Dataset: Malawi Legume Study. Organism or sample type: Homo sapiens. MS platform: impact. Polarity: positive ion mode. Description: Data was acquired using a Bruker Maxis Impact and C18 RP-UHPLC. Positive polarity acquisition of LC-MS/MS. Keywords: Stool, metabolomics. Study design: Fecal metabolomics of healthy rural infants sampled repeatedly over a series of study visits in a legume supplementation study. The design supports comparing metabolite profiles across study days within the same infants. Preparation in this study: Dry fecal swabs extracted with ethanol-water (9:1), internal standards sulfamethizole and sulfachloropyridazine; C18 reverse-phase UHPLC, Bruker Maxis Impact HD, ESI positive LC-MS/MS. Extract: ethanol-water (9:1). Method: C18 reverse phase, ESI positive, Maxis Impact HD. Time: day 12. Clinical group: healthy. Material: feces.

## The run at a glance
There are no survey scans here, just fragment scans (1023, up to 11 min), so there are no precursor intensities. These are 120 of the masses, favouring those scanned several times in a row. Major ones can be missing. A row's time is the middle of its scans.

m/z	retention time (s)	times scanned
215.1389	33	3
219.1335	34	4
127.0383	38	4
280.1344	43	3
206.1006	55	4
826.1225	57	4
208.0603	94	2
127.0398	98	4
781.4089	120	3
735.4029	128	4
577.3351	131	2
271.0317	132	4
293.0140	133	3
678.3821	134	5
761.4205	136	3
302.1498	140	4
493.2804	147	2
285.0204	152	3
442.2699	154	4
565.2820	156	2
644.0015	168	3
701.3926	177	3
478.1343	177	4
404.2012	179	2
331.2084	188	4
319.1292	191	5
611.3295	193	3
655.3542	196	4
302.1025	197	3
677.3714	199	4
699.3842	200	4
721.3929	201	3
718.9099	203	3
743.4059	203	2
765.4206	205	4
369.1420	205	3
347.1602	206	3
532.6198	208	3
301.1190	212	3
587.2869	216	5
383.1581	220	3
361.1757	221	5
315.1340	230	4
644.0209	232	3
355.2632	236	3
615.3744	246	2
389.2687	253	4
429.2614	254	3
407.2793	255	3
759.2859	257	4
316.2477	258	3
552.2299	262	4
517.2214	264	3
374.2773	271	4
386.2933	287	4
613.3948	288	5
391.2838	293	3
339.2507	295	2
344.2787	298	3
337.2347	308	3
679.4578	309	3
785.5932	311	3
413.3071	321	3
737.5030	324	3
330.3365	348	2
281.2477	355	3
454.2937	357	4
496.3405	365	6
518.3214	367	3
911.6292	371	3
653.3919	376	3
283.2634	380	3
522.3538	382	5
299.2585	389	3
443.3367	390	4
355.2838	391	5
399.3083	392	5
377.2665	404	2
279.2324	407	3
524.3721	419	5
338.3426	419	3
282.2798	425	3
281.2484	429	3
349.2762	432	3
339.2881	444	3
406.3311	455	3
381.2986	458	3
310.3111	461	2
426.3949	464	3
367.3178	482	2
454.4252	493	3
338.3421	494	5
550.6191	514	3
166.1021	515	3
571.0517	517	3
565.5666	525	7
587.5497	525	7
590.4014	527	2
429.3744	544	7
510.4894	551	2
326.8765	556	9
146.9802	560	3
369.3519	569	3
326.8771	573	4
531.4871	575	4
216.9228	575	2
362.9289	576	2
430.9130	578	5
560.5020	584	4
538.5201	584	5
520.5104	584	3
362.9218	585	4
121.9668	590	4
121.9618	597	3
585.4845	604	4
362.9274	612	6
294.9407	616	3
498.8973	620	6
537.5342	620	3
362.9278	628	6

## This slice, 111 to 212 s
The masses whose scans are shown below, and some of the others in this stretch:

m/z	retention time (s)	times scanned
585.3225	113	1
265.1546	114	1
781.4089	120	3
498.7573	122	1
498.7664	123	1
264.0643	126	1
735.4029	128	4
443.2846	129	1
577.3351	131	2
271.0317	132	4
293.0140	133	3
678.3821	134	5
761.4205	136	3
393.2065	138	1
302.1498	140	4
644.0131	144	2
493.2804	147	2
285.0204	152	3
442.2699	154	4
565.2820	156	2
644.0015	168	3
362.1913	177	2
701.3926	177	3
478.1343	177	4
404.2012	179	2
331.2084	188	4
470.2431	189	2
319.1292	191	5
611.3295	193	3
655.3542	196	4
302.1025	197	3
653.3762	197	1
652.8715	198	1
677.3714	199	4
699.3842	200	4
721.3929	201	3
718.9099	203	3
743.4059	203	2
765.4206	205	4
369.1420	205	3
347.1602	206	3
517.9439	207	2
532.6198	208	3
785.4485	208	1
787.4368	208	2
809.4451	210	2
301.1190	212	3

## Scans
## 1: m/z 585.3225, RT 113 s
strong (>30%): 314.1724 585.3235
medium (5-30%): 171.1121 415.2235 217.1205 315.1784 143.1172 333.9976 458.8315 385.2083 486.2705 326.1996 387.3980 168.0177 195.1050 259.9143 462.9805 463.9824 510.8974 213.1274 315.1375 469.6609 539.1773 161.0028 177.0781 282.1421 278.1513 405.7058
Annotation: C26H45N6O9+; most likely C26H44N6O9 as [M+H]+. No structure assigned. A better scan would help confirm this.
Peak assignments:
  m/z 143.1172 C7H15N2O+
  m/z 171.1121 C8H15N2O2+
  m/z 177.0781 C8H9N4O+
  m/z 213.1274 C15H17O+
  m/z 217.1205 C10H13N6+
  m/z 278.1513 C14H20N3O3+
  m/z 282.1421 C8H20N5O6+
  m/z 314.1724 C14H24N3O5+
  m/z 385.2083 C17H29N4O6+
  m/z 415.2235 C23H31N2O5+
  m/z 585.3235 precursor
Candidates for C26H44N6O9 [M+H]+, with the chance of each:
  CC(N)C(=O)NC(C(=O)NC(C(=O)N1CCCC1C(=O)N1CCCC1C(=O)NC(C(=O)O)C(C)O)C(C)O)C(C)C (in silico) (12%)
  other (88%)

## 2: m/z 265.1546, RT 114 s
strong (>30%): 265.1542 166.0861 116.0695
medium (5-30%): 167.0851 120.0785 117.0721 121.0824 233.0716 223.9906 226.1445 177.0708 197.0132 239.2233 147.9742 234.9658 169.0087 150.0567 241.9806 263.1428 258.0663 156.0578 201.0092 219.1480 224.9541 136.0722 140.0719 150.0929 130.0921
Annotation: C14H21N2O3+; most likely C14H20N2O3 as [M+H]+. No structure assigned.

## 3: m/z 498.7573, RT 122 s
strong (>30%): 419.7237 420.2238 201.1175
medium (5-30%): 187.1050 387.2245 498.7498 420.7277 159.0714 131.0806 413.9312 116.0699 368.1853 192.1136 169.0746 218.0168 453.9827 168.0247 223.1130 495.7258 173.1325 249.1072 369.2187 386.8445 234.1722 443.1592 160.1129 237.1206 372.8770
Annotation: Low-mass fragments fit 173.1325 C13H17+, 160.1129 C11H14N+, 131.0806 C5H11N2O2+, 116.0699 C5H10NO2+. No formula scored well. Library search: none.

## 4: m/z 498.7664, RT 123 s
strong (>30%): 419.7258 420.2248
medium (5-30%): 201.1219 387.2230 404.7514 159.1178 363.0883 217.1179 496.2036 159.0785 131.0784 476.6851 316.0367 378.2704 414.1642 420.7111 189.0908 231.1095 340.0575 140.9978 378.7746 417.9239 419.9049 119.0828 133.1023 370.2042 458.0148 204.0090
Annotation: Low-mass fragments fit 159.1178 C12H15+, 133.1023 C10H13+. No formula scored well. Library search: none.

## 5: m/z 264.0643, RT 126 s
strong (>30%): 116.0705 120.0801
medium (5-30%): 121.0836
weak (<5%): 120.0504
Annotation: Best ion formula, uncertain: C11H15NNaO3S+. This ion alone may not settle the call.
Peak assignments:
  m/z 116.0705 C5H10NO2+
  m/z 120.0801 C8H10N+

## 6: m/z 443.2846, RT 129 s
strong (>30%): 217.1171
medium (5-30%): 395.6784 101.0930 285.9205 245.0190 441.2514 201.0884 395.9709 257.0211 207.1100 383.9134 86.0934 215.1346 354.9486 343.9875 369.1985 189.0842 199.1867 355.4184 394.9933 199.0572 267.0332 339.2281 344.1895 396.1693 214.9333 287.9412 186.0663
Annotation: Best ion formula, uncertain: C21H39N4O6+. A better scan would help confirm this.
Peak assignments:
  m/z 186.0663 C10H8N3O+
  m/z 201.0884 C8H13N2O4+
  m/z 217.1171 C9H17N2O4+
  m/z 339.2281 C18H31N2O4+

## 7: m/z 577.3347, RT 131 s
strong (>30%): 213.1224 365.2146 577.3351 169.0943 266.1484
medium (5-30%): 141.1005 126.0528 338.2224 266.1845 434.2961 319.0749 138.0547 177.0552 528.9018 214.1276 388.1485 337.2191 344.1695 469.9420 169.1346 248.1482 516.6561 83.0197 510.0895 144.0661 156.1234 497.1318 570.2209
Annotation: C28H45N6O7+; most likely C28H44N6O7 as [M+H]+. No structure assigned.
Peak assignments:
  m/z 138.0547 C7H8NO2+
  m/z 144.0661 C6H10NO3+
  m/z 156.1234 C6H14N5+
  m/z 169.1346 C9H17N2O+
  m/z 177.0552 C10H9O3+
  m/z 213.1224 C10H17N2O3+
  m/z 338.2224 C21H28N3O+
  m/z 365.2146 C13H29N6O6+
  m/z 388.1485 C19H22N3O6+
  m/z 434.2961 C19H40N5O6+
  m/z 577.3351 precursor
Candidates for C28H44N6O7 [M+H]+, with the chance of each:
  CC(N)C(=O)N1CCCC1C(=O)N1CCCC1C(=O)NC(C(=O)N1CCCC1C(=O)N1CCCC1C(=O)O)C(C)C (in silico) (19%)
  other (81%)

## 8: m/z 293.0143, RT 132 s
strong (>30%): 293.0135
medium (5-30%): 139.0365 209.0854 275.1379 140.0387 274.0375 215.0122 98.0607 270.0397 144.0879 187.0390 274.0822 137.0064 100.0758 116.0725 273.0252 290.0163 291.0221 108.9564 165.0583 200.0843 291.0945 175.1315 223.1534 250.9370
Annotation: Best ion formula, uncertain: C9H10N4NaO2S2+. A better scan would help confirm this.

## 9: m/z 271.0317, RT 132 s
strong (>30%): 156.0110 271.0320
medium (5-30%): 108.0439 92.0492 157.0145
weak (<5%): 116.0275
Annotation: Neutral formula C9H10N4O2S2 ([M+H]+); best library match sulfamethizole, SMILES Cc1nnc(NS(=O)(=O)c2ccc(N)cc2)s1.
Peak assignments:
  m/z 92.0492 C6H6N+
  m/z 108.0439 C6H6NO+
  m/z 116.0275 C3H6N3S+
  m/z 156.0110 C6H6NO2S+
  m/z 271.0320 precursor

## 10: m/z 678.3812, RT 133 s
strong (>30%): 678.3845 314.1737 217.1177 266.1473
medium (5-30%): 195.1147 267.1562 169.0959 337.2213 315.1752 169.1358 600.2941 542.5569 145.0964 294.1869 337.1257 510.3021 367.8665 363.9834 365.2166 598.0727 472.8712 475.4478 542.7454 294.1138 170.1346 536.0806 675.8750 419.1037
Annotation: C32H52N7O9+; most likely C32H51N7O9 as [M+H]+. No structure assigned. A better scan would help confirm this.
Peak assignments:
  m/z 145.0964 C6H13N2O2+
  m/z 217.1177 C9H17N2O4+
  m/z 510.3021 C23H40N7O6+
  m/z 678.3845 precursor
Candidates for C32H51N7O9 [M+H]+, with the chance of each:
  CC(N)C(=O)N1CCCC1C(=O)N1CCCC1C(=O)NC(C(=O)N1CCCC1C(=O)N1CCCC1C(=O)NC(C(=O)O)C(C)O)C(C)C (in silico) (18%)
  other (82%)

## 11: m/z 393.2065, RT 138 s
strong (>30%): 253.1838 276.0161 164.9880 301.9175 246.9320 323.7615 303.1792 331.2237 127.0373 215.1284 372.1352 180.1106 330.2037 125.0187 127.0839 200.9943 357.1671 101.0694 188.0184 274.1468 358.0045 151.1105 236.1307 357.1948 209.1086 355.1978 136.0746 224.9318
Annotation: Best ion formula, uncertain: C16H34NaO9+. This ion alone may not settle the call.

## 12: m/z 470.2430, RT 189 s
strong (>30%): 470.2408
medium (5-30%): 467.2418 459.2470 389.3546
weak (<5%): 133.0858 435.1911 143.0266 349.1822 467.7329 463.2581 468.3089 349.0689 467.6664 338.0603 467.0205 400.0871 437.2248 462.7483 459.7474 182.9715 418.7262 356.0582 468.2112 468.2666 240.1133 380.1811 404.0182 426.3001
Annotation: No formula scored well. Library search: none.

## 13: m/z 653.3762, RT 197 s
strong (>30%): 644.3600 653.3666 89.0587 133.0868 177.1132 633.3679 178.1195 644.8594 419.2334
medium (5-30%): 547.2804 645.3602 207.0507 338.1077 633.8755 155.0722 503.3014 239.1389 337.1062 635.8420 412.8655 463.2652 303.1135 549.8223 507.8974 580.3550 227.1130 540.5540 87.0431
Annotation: Mass differences fit HF to 633.3679. Low-mass fragments fit 89.0587 C4H9O2+, 87.0431 C4H7O2+. Commonly read as 89.0587 (polyethylene glycol unit), though other structures fit. No formula scored well. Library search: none.

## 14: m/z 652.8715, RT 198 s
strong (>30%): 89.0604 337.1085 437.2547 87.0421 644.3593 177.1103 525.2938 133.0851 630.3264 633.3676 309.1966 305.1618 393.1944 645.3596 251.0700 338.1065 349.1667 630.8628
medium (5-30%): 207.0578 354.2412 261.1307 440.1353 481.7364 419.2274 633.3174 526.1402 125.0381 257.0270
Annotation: Low-mass fragments fit 89.0604 C4H9O2+. Commonly read as 89.0604 (polyethylene glycol unit), though other structures fit. No formula scored well. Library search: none.

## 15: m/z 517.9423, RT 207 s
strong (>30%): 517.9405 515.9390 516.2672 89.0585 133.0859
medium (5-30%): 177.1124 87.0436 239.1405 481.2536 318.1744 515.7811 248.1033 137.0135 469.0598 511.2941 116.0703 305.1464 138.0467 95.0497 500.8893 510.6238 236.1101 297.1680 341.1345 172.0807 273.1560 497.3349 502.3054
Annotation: Low-mass fragments fit 116.0703 C5H10NO2+, 89.0585 C4H9O2+, 87.0436 C4H7O2+. Commonly read as 89.0585 (polyethylene glycol unit), though other structures fit. No formula scored well. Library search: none.

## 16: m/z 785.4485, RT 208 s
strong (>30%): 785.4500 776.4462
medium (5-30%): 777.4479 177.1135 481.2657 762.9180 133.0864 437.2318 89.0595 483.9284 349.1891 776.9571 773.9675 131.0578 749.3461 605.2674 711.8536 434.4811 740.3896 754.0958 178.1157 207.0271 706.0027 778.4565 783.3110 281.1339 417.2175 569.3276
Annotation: Mass differences fit C2H7N to 740.3896. Low-mass fragments fit 89.0595 C4H9O2+. Commonly read as 89.0595 (polyethylene glycol unit), though other structures fit. No formula scored well. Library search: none.

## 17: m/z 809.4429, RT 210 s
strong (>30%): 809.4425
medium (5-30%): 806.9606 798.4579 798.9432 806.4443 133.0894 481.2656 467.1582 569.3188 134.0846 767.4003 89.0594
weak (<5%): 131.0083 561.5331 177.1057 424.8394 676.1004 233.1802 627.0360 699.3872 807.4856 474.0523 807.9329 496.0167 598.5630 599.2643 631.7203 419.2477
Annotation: Mass differences fit C3H6 to 767.4003. Low-mass fragments fit 89.0594 C4H9O2+. Commonly read as 89.0594 (polyethylene glycol unit), though other structures fit. No formula scored well. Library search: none.

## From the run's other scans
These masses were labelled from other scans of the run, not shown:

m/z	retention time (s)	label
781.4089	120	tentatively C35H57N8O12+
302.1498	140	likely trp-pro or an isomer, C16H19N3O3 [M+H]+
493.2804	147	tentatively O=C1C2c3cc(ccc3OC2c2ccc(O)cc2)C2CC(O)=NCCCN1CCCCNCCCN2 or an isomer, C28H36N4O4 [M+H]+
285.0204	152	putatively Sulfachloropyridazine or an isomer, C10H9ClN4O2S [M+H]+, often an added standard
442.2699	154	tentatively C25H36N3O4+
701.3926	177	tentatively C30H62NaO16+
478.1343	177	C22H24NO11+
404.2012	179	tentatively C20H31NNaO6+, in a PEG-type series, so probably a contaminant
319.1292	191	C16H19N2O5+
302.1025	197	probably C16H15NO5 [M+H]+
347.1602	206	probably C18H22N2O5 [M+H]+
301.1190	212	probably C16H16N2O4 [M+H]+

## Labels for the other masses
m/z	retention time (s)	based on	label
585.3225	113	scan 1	probably C26H44N6O9 [M+H]+
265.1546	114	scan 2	probably C14H20N2O3 [M+H]+
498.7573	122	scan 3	unlabelled
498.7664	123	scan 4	unlabelled
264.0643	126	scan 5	tentatively C11H15NNaO3S+
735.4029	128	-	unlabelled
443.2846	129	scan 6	tentatively C21H39N4O6+
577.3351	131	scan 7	probably C28H44N6O7 [M+H]+
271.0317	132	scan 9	putatively sulfamethizole, C9H10N4O2S2 [M+H]+, often an added standard
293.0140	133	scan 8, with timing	probably [M+Na]+ of the molecule that gives 271.0317 (putatively sulfamethizole), often an added standard
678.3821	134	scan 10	probably C32H51N7O9 [M+H]+
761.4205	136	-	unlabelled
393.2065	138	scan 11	tentatively C16H34NaO9+
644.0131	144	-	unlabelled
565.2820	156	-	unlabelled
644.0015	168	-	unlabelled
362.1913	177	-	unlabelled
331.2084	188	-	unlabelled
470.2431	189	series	probably a PEG-type polymer or detergent, one of a series with steps of C2H4O
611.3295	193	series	probably a PEG-type polymer or detergent, one of a series with steps of C2H4O
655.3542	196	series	probably a PEG-type polymer or detergent, one of a series with steps of C2H4O
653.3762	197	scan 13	unlabelled
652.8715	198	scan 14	unlabelled
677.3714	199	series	probably a PEG-type polymer or detergent, one of a series with steps of C2H4O
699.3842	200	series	probably a PEG-type polymer or detergent, one of a series with steps of C2H4O
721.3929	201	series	probably a PEG-type polymer or detergent, one of a series with steps of C2H4O
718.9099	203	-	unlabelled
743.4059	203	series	probably a PEG-type polymer or detergent, one of a series with steps of C2H4O
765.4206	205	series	probably a PEG-type polymer or detergent, one of a series with steps of C2H4O
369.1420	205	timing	probably [M+Na]+ of the molecule that gives 347.1602 (C18H22N2O5)
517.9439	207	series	probably a PEG-type polymer or detergent, one of a series with steps of C2H4O
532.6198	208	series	probably a PEG-type polymer or detergent, one of a series with steps of C2H4O
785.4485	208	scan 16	unlabelled
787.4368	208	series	probably a PEG-type polymer or detergent, one of a series with steps of C2H4O
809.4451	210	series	probably a PEG-type polymer or detergent, one of a series with steps of C2H4O

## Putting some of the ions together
- At 132 s, 2 masses probably come from one molecule, putatively sulfamethizole (C9H10N4O2S2), often an added standard: 271.0317 [M+H]+ and 293.0140 [M+Na]+.
- At 206 s, 2 masses probably come from one molecule, C18H22N2O5: 347.1602 [M+H]+ and 369.1420 [M+Na]+.